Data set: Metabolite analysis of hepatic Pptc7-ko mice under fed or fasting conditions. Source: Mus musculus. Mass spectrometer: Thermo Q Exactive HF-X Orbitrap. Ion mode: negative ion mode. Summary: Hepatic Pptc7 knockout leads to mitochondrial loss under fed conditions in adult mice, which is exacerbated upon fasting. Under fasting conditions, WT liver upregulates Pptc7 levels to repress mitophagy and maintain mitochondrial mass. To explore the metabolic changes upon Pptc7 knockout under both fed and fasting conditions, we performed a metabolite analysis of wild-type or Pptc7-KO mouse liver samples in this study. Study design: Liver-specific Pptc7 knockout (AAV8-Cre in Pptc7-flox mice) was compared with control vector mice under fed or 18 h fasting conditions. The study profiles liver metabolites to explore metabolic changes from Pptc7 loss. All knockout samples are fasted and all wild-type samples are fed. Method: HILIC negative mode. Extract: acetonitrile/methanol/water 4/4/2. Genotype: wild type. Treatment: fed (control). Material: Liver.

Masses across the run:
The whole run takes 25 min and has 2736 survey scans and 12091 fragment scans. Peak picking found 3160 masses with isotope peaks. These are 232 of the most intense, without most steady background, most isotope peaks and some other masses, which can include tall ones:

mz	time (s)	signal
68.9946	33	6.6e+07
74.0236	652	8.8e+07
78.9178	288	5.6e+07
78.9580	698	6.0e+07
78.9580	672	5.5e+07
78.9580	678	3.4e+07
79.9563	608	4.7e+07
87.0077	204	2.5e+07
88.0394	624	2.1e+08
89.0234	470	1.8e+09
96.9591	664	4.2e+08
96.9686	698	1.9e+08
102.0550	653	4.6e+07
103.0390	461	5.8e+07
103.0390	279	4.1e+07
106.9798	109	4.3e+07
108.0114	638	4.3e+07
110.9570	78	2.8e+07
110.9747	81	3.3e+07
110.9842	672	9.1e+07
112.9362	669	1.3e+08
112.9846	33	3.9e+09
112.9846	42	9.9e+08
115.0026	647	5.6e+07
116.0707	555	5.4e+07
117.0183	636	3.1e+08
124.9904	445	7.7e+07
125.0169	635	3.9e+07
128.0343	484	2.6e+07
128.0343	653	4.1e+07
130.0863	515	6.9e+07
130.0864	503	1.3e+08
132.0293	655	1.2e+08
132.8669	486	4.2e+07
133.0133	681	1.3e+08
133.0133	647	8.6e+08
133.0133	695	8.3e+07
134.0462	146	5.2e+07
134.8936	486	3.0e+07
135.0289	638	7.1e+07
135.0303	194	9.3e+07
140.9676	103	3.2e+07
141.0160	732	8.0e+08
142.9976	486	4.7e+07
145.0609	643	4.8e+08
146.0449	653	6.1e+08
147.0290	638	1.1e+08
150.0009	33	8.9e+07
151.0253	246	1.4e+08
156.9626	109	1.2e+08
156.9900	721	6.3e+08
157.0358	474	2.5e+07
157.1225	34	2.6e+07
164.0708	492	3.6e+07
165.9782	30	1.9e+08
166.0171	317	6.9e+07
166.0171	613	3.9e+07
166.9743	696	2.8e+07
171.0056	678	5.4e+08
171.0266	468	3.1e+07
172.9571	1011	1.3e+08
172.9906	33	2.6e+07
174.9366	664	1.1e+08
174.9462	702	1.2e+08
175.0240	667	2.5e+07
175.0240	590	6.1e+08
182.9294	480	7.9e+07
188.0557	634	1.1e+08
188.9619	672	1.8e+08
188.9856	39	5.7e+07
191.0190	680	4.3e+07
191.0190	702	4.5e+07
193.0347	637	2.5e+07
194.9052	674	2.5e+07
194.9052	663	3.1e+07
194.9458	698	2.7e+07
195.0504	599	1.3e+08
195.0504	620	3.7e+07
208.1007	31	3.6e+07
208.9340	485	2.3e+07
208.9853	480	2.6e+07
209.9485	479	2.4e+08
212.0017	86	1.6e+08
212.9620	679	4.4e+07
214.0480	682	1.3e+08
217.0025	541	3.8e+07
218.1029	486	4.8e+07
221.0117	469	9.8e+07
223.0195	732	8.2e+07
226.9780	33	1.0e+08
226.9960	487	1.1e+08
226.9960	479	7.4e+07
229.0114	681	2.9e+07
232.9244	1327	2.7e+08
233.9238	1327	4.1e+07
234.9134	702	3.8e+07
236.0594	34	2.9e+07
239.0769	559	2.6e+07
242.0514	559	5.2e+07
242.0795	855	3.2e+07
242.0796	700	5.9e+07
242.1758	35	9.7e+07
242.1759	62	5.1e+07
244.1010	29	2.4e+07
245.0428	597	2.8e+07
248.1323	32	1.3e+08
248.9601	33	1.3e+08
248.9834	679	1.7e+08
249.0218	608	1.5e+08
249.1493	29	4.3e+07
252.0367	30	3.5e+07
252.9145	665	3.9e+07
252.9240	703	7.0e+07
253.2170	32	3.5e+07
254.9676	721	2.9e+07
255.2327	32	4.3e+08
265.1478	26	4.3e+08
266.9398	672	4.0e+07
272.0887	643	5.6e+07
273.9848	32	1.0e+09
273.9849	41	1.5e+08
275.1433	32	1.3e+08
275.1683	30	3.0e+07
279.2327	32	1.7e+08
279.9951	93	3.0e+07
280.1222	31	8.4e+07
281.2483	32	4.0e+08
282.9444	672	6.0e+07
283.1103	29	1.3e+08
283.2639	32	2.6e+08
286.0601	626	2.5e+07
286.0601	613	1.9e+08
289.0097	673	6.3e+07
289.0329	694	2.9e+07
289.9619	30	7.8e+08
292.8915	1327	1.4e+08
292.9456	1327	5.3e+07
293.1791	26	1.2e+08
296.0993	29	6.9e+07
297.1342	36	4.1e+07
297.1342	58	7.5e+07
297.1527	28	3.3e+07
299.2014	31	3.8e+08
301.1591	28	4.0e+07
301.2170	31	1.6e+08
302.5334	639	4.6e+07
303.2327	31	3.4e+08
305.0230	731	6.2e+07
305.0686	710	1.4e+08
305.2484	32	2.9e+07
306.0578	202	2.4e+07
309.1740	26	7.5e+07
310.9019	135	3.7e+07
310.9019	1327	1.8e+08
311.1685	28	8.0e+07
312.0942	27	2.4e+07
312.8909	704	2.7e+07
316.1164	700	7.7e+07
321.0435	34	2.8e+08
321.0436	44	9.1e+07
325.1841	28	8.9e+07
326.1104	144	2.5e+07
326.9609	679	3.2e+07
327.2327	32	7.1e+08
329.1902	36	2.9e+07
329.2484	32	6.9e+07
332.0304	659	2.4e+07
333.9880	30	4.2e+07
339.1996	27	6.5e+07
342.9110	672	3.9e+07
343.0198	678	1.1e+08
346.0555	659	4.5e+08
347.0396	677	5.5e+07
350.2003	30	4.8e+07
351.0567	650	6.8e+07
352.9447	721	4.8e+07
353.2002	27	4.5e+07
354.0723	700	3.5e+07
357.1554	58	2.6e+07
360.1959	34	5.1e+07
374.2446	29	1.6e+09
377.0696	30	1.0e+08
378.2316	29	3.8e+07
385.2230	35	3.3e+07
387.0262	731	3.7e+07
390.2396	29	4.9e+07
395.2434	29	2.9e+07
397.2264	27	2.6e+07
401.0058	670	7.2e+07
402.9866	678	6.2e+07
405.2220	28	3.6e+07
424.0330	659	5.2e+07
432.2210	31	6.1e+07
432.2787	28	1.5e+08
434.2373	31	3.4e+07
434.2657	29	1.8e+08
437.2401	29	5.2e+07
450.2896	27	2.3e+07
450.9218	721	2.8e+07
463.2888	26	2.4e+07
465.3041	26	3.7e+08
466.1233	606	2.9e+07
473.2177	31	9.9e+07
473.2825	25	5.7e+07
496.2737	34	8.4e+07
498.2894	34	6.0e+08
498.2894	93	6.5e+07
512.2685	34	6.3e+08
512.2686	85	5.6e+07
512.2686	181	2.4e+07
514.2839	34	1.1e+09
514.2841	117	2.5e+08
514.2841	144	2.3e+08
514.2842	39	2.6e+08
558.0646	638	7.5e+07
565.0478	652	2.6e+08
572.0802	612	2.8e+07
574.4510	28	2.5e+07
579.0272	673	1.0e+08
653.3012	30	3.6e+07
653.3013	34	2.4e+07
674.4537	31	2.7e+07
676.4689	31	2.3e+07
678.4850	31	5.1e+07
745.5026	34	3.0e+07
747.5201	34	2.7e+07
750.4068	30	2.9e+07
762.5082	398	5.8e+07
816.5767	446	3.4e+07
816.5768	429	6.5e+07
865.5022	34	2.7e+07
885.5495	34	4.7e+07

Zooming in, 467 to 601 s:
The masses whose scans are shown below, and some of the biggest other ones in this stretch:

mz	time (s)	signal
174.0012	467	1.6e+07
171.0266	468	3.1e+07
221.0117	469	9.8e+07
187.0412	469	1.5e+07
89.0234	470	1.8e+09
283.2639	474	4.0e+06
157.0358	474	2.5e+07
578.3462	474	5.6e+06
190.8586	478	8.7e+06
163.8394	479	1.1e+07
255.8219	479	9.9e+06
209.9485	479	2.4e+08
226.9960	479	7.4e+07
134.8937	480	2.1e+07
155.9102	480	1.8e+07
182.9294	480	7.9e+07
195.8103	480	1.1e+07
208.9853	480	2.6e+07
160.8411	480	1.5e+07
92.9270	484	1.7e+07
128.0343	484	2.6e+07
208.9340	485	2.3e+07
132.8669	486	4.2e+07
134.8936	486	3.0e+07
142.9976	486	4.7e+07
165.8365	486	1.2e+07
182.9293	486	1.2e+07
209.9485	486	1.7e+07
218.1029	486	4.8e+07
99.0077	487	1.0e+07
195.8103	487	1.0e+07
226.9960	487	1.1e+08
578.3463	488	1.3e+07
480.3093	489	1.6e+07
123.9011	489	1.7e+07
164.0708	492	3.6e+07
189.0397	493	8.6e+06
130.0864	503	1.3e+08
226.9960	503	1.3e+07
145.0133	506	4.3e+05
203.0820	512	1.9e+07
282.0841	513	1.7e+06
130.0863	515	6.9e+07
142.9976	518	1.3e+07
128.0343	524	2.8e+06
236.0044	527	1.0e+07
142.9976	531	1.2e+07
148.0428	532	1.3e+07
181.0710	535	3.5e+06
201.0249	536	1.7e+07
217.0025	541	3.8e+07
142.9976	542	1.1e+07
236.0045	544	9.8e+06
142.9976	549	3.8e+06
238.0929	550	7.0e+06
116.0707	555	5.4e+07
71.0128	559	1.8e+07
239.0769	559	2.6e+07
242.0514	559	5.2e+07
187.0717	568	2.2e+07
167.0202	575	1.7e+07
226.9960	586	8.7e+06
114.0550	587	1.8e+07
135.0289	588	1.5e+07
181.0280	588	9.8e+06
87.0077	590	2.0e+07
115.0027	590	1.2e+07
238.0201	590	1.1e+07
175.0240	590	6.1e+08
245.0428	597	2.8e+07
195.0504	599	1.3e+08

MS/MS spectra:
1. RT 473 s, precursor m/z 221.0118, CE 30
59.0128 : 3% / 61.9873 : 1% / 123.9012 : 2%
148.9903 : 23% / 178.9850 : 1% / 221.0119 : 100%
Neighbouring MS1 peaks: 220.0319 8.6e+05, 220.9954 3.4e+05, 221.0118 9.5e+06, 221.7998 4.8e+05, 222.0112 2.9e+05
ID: Formula candidates: C7H9O6S-, score 0.59. Top candidate: [M-H]- of C7H10O6S. Assuming C7H9O6S-: assigned ions: 148.9903 C4H5O4S-, 59.0128 C2H3O2-.

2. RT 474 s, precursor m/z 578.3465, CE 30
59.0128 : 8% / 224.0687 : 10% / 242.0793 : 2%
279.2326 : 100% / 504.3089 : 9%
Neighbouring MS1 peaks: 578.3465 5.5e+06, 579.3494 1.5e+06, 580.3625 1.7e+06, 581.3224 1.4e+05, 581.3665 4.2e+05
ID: Likely the lipid LPC 18:2 (C26H50NO7P, [M+CH3COO]-).
Peak assignments:
  59.0128 = C2H3O2-
  224.0687 = C7H15NO5P-

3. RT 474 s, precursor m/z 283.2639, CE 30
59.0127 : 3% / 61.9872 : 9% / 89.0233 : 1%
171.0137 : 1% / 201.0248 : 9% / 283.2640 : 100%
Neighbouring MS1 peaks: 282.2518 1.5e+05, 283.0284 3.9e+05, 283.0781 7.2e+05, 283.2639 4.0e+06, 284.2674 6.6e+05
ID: Composition C18H35O2-; not identified further.

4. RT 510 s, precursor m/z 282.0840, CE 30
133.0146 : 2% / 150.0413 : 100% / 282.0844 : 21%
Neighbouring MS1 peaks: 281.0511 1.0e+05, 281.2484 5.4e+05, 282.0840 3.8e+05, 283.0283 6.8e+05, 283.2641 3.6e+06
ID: Ion C10H12N5O5-, likely [M-H]- of C10H13N5O5; structure open.
Peak assignments:
  150.0413 = C5H4N5O-
  282.0844 = C10H12N5O5- (precursor)
Structure candidates for C10H13N5O5 [M-H]-, most likely first:
  0.34 Guanosine, Nc1nc2c(ncn2C2OC(CO)C(O)C2O)c(=O)[nH]1
  0.11 Crotonoside, Nc1nc(O)nc2c1ncn2C1OC(CO)C(O)C1O
  0.05 Nc1[nH]c(=O)nc2c1ncn2C1(O)C(O)COC1CO
  0.04 Nc1nc2c(ncn2CC2OC(O)C(O)C2O)c(=O)[nH]1
  0.46 other

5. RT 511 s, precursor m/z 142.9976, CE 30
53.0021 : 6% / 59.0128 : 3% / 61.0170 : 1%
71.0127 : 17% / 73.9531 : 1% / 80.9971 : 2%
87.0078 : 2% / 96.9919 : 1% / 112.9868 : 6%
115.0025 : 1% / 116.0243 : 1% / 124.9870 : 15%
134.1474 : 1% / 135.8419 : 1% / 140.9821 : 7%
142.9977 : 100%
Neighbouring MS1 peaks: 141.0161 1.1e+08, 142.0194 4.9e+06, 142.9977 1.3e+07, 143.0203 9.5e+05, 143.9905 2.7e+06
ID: Composition C5H3O5-; not identified further.
Peak assignments:
  53.0021 = C3HO- loss of C2H2O4
  59.0128 = C2H3O2- loss of C3O3
  71.0127 = C3H3O2- loss of C2O3
  80.9971 = C4HO2- loss of CH2O3
  87.0078 = C3H3O3- loss of C2O2
  96.9919 = C4HO3- loss of CH2O2
  112.9868 = C4HO4- loss of CH2O
  115.0025 = C4H3O4- loss of CO
  142.9977 = C5H3O5- (precursor)

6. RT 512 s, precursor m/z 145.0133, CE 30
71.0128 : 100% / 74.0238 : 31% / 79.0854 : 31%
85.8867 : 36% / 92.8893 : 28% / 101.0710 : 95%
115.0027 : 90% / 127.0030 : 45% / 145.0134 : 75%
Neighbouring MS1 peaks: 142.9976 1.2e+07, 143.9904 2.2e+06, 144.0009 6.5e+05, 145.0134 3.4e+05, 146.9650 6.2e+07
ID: Composition C5H5O5-; not identified further.
Peak assignments:
  71.0128 = C3H3O2- loss of C2H2O3
  115.0027 = C4H3O4- loss of CH2O
  127.0030 = C5H3O4- loss of H2O
  145.0134 = C5H5O5- (precursor)

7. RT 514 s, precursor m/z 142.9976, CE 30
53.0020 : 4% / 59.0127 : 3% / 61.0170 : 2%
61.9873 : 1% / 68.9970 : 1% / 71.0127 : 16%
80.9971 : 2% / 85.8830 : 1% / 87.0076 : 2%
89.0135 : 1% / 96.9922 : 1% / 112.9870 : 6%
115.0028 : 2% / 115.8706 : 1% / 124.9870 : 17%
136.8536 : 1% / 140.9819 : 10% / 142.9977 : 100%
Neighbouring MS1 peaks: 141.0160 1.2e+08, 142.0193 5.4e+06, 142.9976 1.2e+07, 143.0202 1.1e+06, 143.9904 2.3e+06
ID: Composition C5H3O5-; not identified further.
Peak assignments:
  53.0020 = C3HO- loss of C2H2O4
  59.0127 = C2H3O2- loss of C3O3
  68.9970 = C3HO2- loss of C2H2O3
  71.0127 = C3H3O2- loss of C2O3
  80.9971 = C4HO2- loss of CH2O3
  87.0076 = C3H3O3- loss of C2O2
  96.9922 = C4HO3- loss of CH2O2
  112.9870 = C4HO4- loss of CH2O
  115.0028 = C4H3O4- loss of CO
  142.9977 = C5H3O5- (precursor)

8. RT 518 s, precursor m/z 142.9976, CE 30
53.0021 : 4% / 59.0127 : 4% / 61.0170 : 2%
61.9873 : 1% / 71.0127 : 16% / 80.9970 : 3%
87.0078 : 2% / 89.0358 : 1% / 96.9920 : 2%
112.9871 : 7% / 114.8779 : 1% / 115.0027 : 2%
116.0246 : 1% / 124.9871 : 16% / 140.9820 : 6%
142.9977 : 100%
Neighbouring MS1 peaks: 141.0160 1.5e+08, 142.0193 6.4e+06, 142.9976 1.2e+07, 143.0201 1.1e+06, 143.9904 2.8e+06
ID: Composition C5H3O5-; not identified further.
Peak assignments:
  53.0021 = C3HO- loss of C2H2O4
  59.0127 = C2H3O2- loss of C3O3
  71.0127 = C3H3O2- loss of C2O3
  80.9970 = C4HO2- loss of CH2O3
  87.0078 = C3H3O3- loss of C2O2
  96.9920 = C4HO3- loss of CH2O2
  112.9871 = C4HO4- loss of CH2O
  115.0027 = C4H3O4- loss of CO
  142.9977 = C5H3O5- (precursor)

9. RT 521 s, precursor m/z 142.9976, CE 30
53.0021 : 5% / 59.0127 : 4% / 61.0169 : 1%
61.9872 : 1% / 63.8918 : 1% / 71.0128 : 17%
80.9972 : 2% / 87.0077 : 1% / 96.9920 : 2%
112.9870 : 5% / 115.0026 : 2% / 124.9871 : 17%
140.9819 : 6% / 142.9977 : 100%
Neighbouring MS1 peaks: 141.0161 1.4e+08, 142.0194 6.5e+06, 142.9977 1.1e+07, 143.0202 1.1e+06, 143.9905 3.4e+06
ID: Composition C5H3O5-; not identified further.
Peak assignments:
  53.0021 = C3HO- loss of C2H2O4
  59.0127 = C2H3O2- loss of C3O3
  71.0128 = C3H3O2- loss of C2O3
  80.9972 = C4HO2- loss of CH2O3
  87.0077 = C3H3O3- loss of C2O2
  96.9920 = C4HO3- loss of CH2O2
  112.9870 = C4HO4- loss of CH2O
  115.0026 = C4H3O4- loss of CO
  142.9977 = C5H3O5- (precursor)

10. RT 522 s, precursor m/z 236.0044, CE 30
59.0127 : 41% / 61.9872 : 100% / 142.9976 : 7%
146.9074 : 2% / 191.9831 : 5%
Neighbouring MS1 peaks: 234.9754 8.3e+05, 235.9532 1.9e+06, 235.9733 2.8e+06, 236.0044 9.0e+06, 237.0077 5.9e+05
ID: Level 4: C6H6NO9-.
Peak assignments:
  59.0127 = C2H3O2-
  142.9976 = C5H3O5- loss of CH3NO4

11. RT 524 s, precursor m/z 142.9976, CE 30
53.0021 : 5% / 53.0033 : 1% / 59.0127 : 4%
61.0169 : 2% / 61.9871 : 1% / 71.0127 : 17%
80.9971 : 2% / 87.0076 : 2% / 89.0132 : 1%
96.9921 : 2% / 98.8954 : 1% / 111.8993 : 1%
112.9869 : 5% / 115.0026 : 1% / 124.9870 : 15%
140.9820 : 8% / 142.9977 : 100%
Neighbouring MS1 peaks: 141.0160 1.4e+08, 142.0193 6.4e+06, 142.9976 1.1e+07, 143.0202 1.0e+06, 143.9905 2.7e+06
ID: Composition C5H3O5-; not identified further.
Peak assignments:
  53.0021 = C3HO- loss of C2H2O4
  53.0033 = C3HO- loss of C2H2O4
  59.0127 = C2H3O2- loss of C3O3
  71.0127 = C3H3O2- loss of C2O3
  80.9971 = C4HO2- loss of CH2O3
  87.0076 = C3H3O3- loss of C2O2
  96.9921 = C4HO3- loss of CH2O2
  112.9869 = C4HO4- loss of CH2O
  115.0026 = C4H3O4- loss of CO
  142.9977 = C5H3O5- (precursor)

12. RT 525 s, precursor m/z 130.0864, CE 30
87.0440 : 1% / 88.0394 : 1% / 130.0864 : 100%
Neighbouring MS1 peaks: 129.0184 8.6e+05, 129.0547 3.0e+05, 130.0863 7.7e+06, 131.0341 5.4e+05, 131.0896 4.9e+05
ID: Composition C6H12NO2-; not identified further.
Peak assignments:
  87.0440 = C4H7O2- loss of C2H5N
  88.0394 = C3H6NO2- loss of C3H6
  130.0864 = C6H12NO2- (precursor)

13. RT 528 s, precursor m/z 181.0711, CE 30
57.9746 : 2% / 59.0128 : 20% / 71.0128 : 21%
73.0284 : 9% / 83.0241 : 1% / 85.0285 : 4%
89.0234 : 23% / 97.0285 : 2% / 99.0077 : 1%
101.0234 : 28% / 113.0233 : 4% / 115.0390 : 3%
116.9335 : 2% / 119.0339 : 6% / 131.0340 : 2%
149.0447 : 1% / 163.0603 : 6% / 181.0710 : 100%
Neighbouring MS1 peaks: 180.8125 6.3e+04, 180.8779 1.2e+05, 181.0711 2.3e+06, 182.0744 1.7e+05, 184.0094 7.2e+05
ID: Tentative: Mannitol (C6H14O6, [M-H]-), OC(C(O)CO)C(O)C(O)CO, or a close isomer.
Peak assignments:
  59.0128 = C2H3O2-
  71.0128 = C3H3O2-
  73.0284 = C3H5O2-
  85.0285 = C4H5O2-
  89.0234 = C3H5O3- loss of C3H8O3
  97.0285 = C5H5O2-
  101.0234 = C4H5O3-
  113.0233 = C5H5O3-
  115.0390 = C5H7O3-
  119.0339 = C4H7O4- loss of C2H6O2
  131.0340 = C5H7O4-
  149.0447 = C5H9O5- loss of CH4O
  163.0603 = C6H11O5- loss of H2O
  181.0710 = C6H13O6- (precursor)

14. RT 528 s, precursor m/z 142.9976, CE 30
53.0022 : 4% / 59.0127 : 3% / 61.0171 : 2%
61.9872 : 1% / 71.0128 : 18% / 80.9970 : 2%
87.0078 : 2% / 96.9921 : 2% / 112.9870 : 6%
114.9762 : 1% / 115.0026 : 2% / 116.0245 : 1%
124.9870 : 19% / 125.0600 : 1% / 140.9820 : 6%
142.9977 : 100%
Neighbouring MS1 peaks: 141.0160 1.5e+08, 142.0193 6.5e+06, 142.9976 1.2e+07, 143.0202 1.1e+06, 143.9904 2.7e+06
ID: Composition C5H3O5-; not identified further.
Peak assignments:
  53.0022 = C3HO- loss of C2H2O4
  59.0127 = C2H3O2- loss of C3O3
  71.0128 = C3H3O2- loss of C2O3
  80.9970 = C4HO2- loss of CH2O3
  87.0078 = C3H3O3- loss of C2O2
  96.9921 = C4HO3- loss of CH2O2
  112.9870 = C4HO4- loss of CH2O
  115.0026 = C4H3O4- loss of CO
  142.9977 = C5H3O5- (precursor)

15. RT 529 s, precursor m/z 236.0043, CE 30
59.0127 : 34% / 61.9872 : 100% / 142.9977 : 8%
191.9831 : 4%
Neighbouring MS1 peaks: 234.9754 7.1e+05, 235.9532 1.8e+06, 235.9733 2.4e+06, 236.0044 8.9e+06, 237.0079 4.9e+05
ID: Formula only (level 4): ion C6H6NO9-; adduct uncertain.
Peak assignments:
  59.0127 = C2H3O2-
  142.9977 = C5H3O5- loss of CH3NO4

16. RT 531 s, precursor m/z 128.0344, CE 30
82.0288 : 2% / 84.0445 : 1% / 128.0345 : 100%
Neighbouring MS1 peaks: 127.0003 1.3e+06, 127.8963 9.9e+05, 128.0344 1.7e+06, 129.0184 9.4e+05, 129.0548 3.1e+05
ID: Composition C5H6NO3-; not identified further. Class: Carboxylic acids and derivatives.
Peak assignments:
  82.0288 = C4H4NO- loss of CH2O2
  84.0445 = C4H6NO- loss of CO2
  128.0345 = C5H6NO3- (precursor)

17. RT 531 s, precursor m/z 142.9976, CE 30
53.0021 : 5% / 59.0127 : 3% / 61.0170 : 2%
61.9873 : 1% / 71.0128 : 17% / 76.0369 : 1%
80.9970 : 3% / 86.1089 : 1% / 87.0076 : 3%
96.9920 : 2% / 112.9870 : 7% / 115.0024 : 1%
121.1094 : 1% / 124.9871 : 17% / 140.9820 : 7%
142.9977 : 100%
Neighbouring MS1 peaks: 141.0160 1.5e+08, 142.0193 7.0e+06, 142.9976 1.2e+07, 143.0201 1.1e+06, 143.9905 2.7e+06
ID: Composition C5H3O5-; not identified further.
Peak assignments:
  53.0021 = C3HO- loss of C2H2O4
  59.0127 = C2H3O2- loss of C3O3
  71.0128 = C3H3O2- loss of C2O3
  80.9970 = C4HO2- loss of CH2O3
  87.0076 = C3H3O3- loss of C2O2
  96.9920 = C4HO3- loss of CH2O2
  112.9870 = C4HO4- loss of CH2O
  115.0024 = C4H3O4- loss of CO
  142.9977 = C5H3O5- (precursor)

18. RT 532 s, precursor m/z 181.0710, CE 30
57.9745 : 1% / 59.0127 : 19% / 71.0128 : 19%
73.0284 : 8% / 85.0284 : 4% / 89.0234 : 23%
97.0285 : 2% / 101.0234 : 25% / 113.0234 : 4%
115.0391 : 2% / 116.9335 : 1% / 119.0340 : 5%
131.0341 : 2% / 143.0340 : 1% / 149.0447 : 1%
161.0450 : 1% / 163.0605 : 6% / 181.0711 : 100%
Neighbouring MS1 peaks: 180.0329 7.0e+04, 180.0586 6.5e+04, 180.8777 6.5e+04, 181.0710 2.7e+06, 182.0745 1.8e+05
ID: C6H14O6, [M-H]-: Mannitol or an isomer (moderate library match). OCC(O)C(O)C(O)C(O)CO Regioisomers cannot be ruled out by MS2.
Peak assignments:
  59.0127 = C2H3O2-
  71.0128 = C3H3O2-
  73.0284 = C3H5O2-
  85.0284 = C4H5O2-
  89.0234 = C3H5O3- loss of C3H8O3
  97.0285 = C5H5O2-
  101.0234 = C4H5O3-
  113.0234 = C5H5O3-
  115.0391 = C5H7O3-
  119.0340 = C4H7O4- loss of C2H6O2
  131.0341 = C5H7O4-
  149.0447 = C5H9O5- loss of CH4O
  163.0605 = C6H11O5- loss of H2O
  181.0711 = C6H13O6- (precursor)

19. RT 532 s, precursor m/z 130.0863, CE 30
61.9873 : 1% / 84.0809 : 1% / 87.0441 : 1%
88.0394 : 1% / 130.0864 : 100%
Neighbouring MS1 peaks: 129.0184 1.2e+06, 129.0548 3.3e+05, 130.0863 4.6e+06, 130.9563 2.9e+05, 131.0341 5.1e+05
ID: Composition C6H12NO2-; not identified further.
Peak assignments:
  84.0809 = C5H10N- loss of CH2O2
  87.0441 = C4H7O2- loss of C2H5N
  88.0394 = C3H6NO2- loss of C3H6
  130.0864 = C6H12NO2- (precursor)

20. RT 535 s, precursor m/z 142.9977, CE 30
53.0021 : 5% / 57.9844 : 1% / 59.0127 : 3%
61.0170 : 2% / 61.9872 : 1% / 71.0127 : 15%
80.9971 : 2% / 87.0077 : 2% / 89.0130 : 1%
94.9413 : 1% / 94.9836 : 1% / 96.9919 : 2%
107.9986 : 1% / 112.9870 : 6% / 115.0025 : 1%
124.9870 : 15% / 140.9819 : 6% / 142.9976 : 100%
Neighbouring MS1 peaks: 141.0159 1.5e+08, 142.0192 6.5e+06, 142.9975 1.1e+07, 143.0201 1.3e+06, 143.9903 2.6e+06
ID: Composition C5H3O5-; not identified further.
Peak assignments:
  53.0021 = C3HO- loss of C2H2O4
  59.0127 = C2H3O2- loss of C3O3
  71.0127 = C3H3O2- loss of C2O3
  80.9971 = C4HO2- loss of CH2O3
  87.0077 = C3H3O3- loss of C2O2
  96.9919 = C4HO3- loss of CH2O2
  112.9870 = C4HO4- loss of CH2O
  115.0025 = C4H3O4- loss of CO
  142.9976 = C5H3O5- (precursor)

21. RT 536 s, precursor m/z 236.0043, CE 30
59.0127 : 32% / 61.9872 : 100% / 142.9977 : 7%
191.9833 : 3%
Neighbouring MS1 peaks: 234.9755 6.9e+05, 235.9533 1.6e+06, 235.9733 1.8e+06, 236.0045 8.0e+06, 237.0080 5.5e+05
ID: Precursor ion composition C6H6NO9-; no structure assigned.
Peak assignments:
  59.0127 = C2H3O2-
  142.9977 = C5H3O5- loss of CH3NO4

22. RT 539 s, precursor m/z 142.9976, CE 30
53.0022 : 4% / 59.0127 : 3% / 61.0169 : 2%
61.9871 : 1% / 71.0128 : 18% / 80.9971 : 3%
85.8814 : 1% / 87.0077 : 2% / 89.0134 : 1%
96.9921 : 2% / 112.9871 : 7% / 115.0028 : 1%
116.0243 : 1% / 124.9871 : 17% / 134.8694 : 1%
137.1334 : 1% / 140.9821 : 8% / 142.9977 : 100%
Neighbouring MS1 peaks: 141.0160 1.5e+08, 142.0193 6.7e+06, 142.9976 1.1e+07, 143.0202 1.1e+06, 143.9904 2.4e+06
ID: Composition C5H3O5-; not identified further.
Peak assignments:
  53.0022 = C3HO- loss of C2H2O4
  59.0127 = C2H3O2- loss of C3O3
  71.0128 = C3H3O2- loss of C2O3
  80.9971 = C4HO2- loss of CH2O3
  87.0077 = C3H3O3- loss of C2O2
  96.9921 = C4HO3- loss of CH2O2
  112.9871 = C4HO4- loss of CH2O
  115.0028 = C4H3O4- loss of CO
  142.9977 = C5H3O5- (precursor)

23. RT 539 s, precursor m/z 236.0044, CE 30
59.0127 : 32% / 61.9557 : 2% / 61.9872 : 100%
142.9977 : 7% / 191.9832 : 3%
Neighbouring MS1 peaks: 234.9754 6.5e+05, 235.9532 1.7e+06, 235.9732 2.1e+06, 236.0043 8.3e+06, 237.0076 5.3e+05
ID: Formula only (level 4): ion C6H6NO9-; adduct uncertain.
Peak assignments:
  59.0127 = C2H3O2-
  142.9977 = C5H3O5- loss of CH3NO4

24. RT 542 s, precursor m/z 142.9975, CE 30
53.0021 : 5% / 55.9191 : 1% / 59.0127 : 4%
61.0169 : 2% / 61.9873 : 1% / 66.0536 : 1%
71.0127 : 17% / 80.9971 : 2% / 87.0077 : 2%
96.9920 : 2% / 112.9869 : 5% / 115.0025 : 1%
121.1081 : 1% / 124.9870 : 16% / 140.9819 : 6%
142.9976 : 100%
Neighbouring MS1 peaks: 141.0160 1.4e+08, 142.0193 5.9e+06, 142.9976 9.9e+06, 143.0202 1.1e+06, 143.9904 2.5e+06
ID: Composition C5H3O5-; not identified further.
Peak assignments:
  53.0021 = C3HO- loss of C2H2O4
  59.0127 = C2H3O2- loss of C3O3
  71.0127 = C3H3O2- loss of C2O3
  80.9971 = C4HO2- loss of CH2O3
  87.0077 = C3H3O3- loss of C2O2
  96.9920 = C4HO3- loss of CH2O2
  112.9869 = C4HO4- loss of CH2O
  115.0025 = C4H3O4- loss of CO
  142.9976 = C5H3O5- (precursor)

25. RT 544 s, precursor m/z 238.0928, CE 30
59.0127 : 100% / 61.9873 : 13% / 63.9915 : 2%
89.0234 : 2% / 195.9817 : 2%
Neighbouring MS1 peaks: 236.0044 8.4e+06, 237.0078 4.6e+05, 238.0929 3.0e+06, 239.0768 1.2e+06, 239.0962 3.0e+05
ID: Composition C8H16NO7-; not identified further.
Peak assignments:
  59.0127 = C2H3O2-

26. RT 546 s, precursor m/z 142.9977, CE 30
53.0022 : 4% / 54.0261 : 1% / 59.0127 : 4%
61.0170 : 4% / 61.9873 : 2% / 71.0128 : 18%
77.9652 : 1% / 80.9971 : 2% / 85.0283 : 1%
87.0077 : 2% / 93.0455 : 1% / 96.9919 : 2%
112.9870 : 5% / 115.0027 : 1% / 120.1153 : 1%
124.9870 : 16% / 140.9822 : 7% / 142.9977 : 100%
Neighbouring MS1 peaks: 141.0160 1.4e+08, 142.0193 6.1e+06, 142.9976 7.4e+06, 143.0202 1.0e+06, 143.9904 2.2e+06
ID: Composition C5H3O5-; not identified further.
Peak assignments:
  53.0022 = C3HO- loss of C2H2O4
  59.0127 = C2H3O2- loss of C3O3
  71.0128 = C3H3O2- loss of C2O3
  80.9971 = C4HO2- loss of CH2O3
  87.0077 = C3H3O3- loss of C2O2
  96.9919 = C4HO3- loss of CH2O2
  112.9870 = C4HO4- loss of CH2O
  115.0027 = C4H3O4- loss of CO
  142.9977 = C5H3O5- (precursor)

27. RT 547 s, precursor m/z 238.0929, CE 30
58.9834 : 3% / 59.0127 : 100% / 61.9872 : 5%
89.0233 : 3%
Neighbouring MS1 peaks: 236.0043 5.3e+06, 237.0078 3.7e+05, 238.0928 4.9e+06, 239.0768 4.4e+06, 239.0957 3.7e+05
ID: Composition C8H16NO7-; not identified further.
Peak assignments:
  59.0127 = C2H3O2-

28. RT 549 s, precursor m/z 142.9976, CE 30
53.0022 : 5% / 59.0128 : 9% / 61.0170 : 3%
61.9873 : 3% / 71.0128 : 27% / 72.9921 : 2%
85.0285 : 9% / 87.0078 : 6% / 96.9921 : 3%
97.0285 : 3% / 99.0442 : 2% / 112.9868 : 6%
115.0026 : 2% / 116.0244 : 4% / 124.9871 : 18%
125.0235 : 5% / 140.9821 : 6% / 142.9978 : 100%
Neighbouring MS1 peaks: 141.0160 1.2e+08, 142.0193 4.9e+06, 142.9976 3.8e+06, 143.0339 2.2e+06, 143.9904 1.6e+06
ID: Composition C5H3O5-; not identified further.
Peak assignments:
  53.0022 = C3HO- loss of C2H2O4
  59.0128 = C2H3O2- loss of C3O3
  71.0128 = C3H3O2- loss of C2O3
  72.9921 = C2HO3- loss of C3H2O2
  87.0078 = C3H3O3- loss of C2O2
  96.9921 = C4HO3- loss of CH2O2
  112.9868 = C4HO4- loss of CH2O
  115.0026 = C4H3O4- loss of CO
  142.9978 = C5H3O5- (precursor)

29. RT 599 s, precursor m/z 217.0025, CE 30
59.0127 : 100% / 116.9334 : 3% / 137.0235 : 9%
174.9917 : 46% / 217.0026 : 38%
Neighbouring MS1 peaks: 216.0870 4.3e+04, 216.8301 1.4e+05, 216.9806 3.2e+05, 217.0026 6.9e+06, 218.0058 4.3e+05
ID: Losses from the precursor: C2H2O to 174.9917. Formula candidates: C4H11O6P2-, score 0.15.

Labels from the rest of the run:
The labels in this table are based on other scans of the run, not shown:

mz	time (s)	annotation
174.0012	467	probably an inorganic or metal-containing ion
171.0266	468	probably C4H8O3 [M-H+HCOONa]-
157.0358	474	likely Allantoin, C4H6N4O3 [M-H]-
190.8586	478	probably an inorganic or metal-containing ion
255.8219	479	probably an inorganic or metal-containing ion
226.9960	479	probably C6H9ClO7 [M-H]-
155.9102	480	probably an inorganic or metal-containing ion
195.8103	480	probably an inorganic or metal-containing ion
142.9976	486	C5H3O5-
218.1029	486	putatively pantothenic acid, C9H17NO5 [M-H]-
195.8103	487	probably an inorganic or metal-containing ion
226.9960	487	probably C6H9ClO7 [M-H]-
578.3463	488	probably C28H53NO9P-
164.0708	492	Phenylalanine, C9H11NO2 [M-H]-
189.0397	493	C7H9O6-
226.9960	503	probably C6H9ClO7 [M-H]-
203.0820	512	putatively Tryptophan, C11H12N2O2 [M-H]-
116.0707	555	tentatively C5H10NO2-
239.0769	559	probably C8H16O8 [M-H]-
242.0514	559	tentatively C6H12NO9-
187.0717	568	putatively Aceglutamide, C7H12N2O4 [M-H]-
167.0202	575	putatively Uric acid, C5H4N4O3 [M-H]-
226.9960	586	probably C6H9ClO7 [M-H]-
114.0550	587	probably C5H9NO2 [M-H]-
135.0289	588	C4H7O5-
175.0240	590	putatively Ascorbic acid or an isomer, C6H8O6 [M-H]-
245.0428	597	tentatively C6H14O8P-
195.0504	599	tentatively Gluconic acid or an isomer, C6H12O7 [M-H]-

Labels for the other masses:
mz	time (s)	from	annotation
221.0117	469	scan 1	unlabelled
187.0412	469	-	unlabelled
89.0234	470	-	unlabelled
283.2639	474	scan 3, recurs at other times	probably C18H35O2- (perhaps background, or a peak's tail)
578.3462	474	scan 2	likely LPC 18:2, C26H50NO7P [M+CH3COO]-
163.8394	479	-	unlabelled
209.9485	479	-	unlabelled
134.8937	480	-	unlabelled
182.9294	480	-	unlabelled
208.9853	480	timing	probably [M-H-H2O]- of the molecule that gives 226.9960 (C6H9ClO7)
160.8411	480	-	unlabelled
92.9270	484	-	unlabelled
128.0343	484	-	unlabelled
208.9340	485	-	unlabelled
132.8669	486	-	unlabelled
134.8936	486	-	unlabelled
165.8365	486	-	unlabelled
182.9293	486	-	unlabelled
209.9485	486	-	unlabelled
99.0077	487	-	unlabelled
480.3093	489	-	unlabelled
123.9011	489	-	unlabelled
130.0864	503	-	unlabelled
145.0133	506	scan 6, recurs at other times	C5H5O5- (perhaps background, or a peak's tail)
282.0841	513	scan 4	probably C10H13N5O5 [M-H]-
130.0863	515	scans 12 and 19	C6H12NO2-
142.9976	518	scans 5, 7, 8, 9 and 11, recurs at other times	C5H3O5- (perhaps background, or a peak's tail)
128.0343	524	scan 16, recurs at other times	C5H6NO3- (perhaps background, or a peak's tail)
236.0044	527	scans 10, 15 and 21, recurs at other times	C6H6NO9- (perhaps background, or a peak's tail)
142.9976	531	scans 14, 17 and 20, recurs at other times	C5H3O5- (perhaps background, or a peak's tail)
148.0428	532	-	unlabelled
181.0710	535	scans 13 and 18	tentatively Mannitol or an isomer, C6H14O6 [M-H]-
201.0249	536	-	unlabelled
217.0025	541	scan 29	unlabelled
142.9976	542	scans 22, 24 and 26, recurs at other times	C5H3O5- (perhaps background, or a peak's tail)
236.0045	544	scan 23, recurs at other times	C6H6NO9- (perhaps background, or a peak's tail)
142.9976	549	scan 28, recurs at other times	C5H3O5- (perhaps background, or a peak's tail)
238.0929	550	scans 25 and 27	C8H16NO7-
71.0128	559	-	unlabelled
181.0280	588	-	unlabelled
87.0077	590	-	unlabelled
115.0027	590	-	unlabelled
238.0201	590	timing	probably [M+NO3]- of the molecule that gives 175.0240 (putatively Ascorbic acid or an isomer)

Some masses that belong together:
- At 479 s, 2 masses probably come from one molecule, C6H9ClO7: 226.9960 [M-H]- and 208.9853 [M-H-H2O]-.
- At 590 s, 2 masses probably come from one molecule, putatively Ascorbic acid or an isomer (C6H8O6): 175.0240 [M-H]- and 238.0201 [M+NO3]-.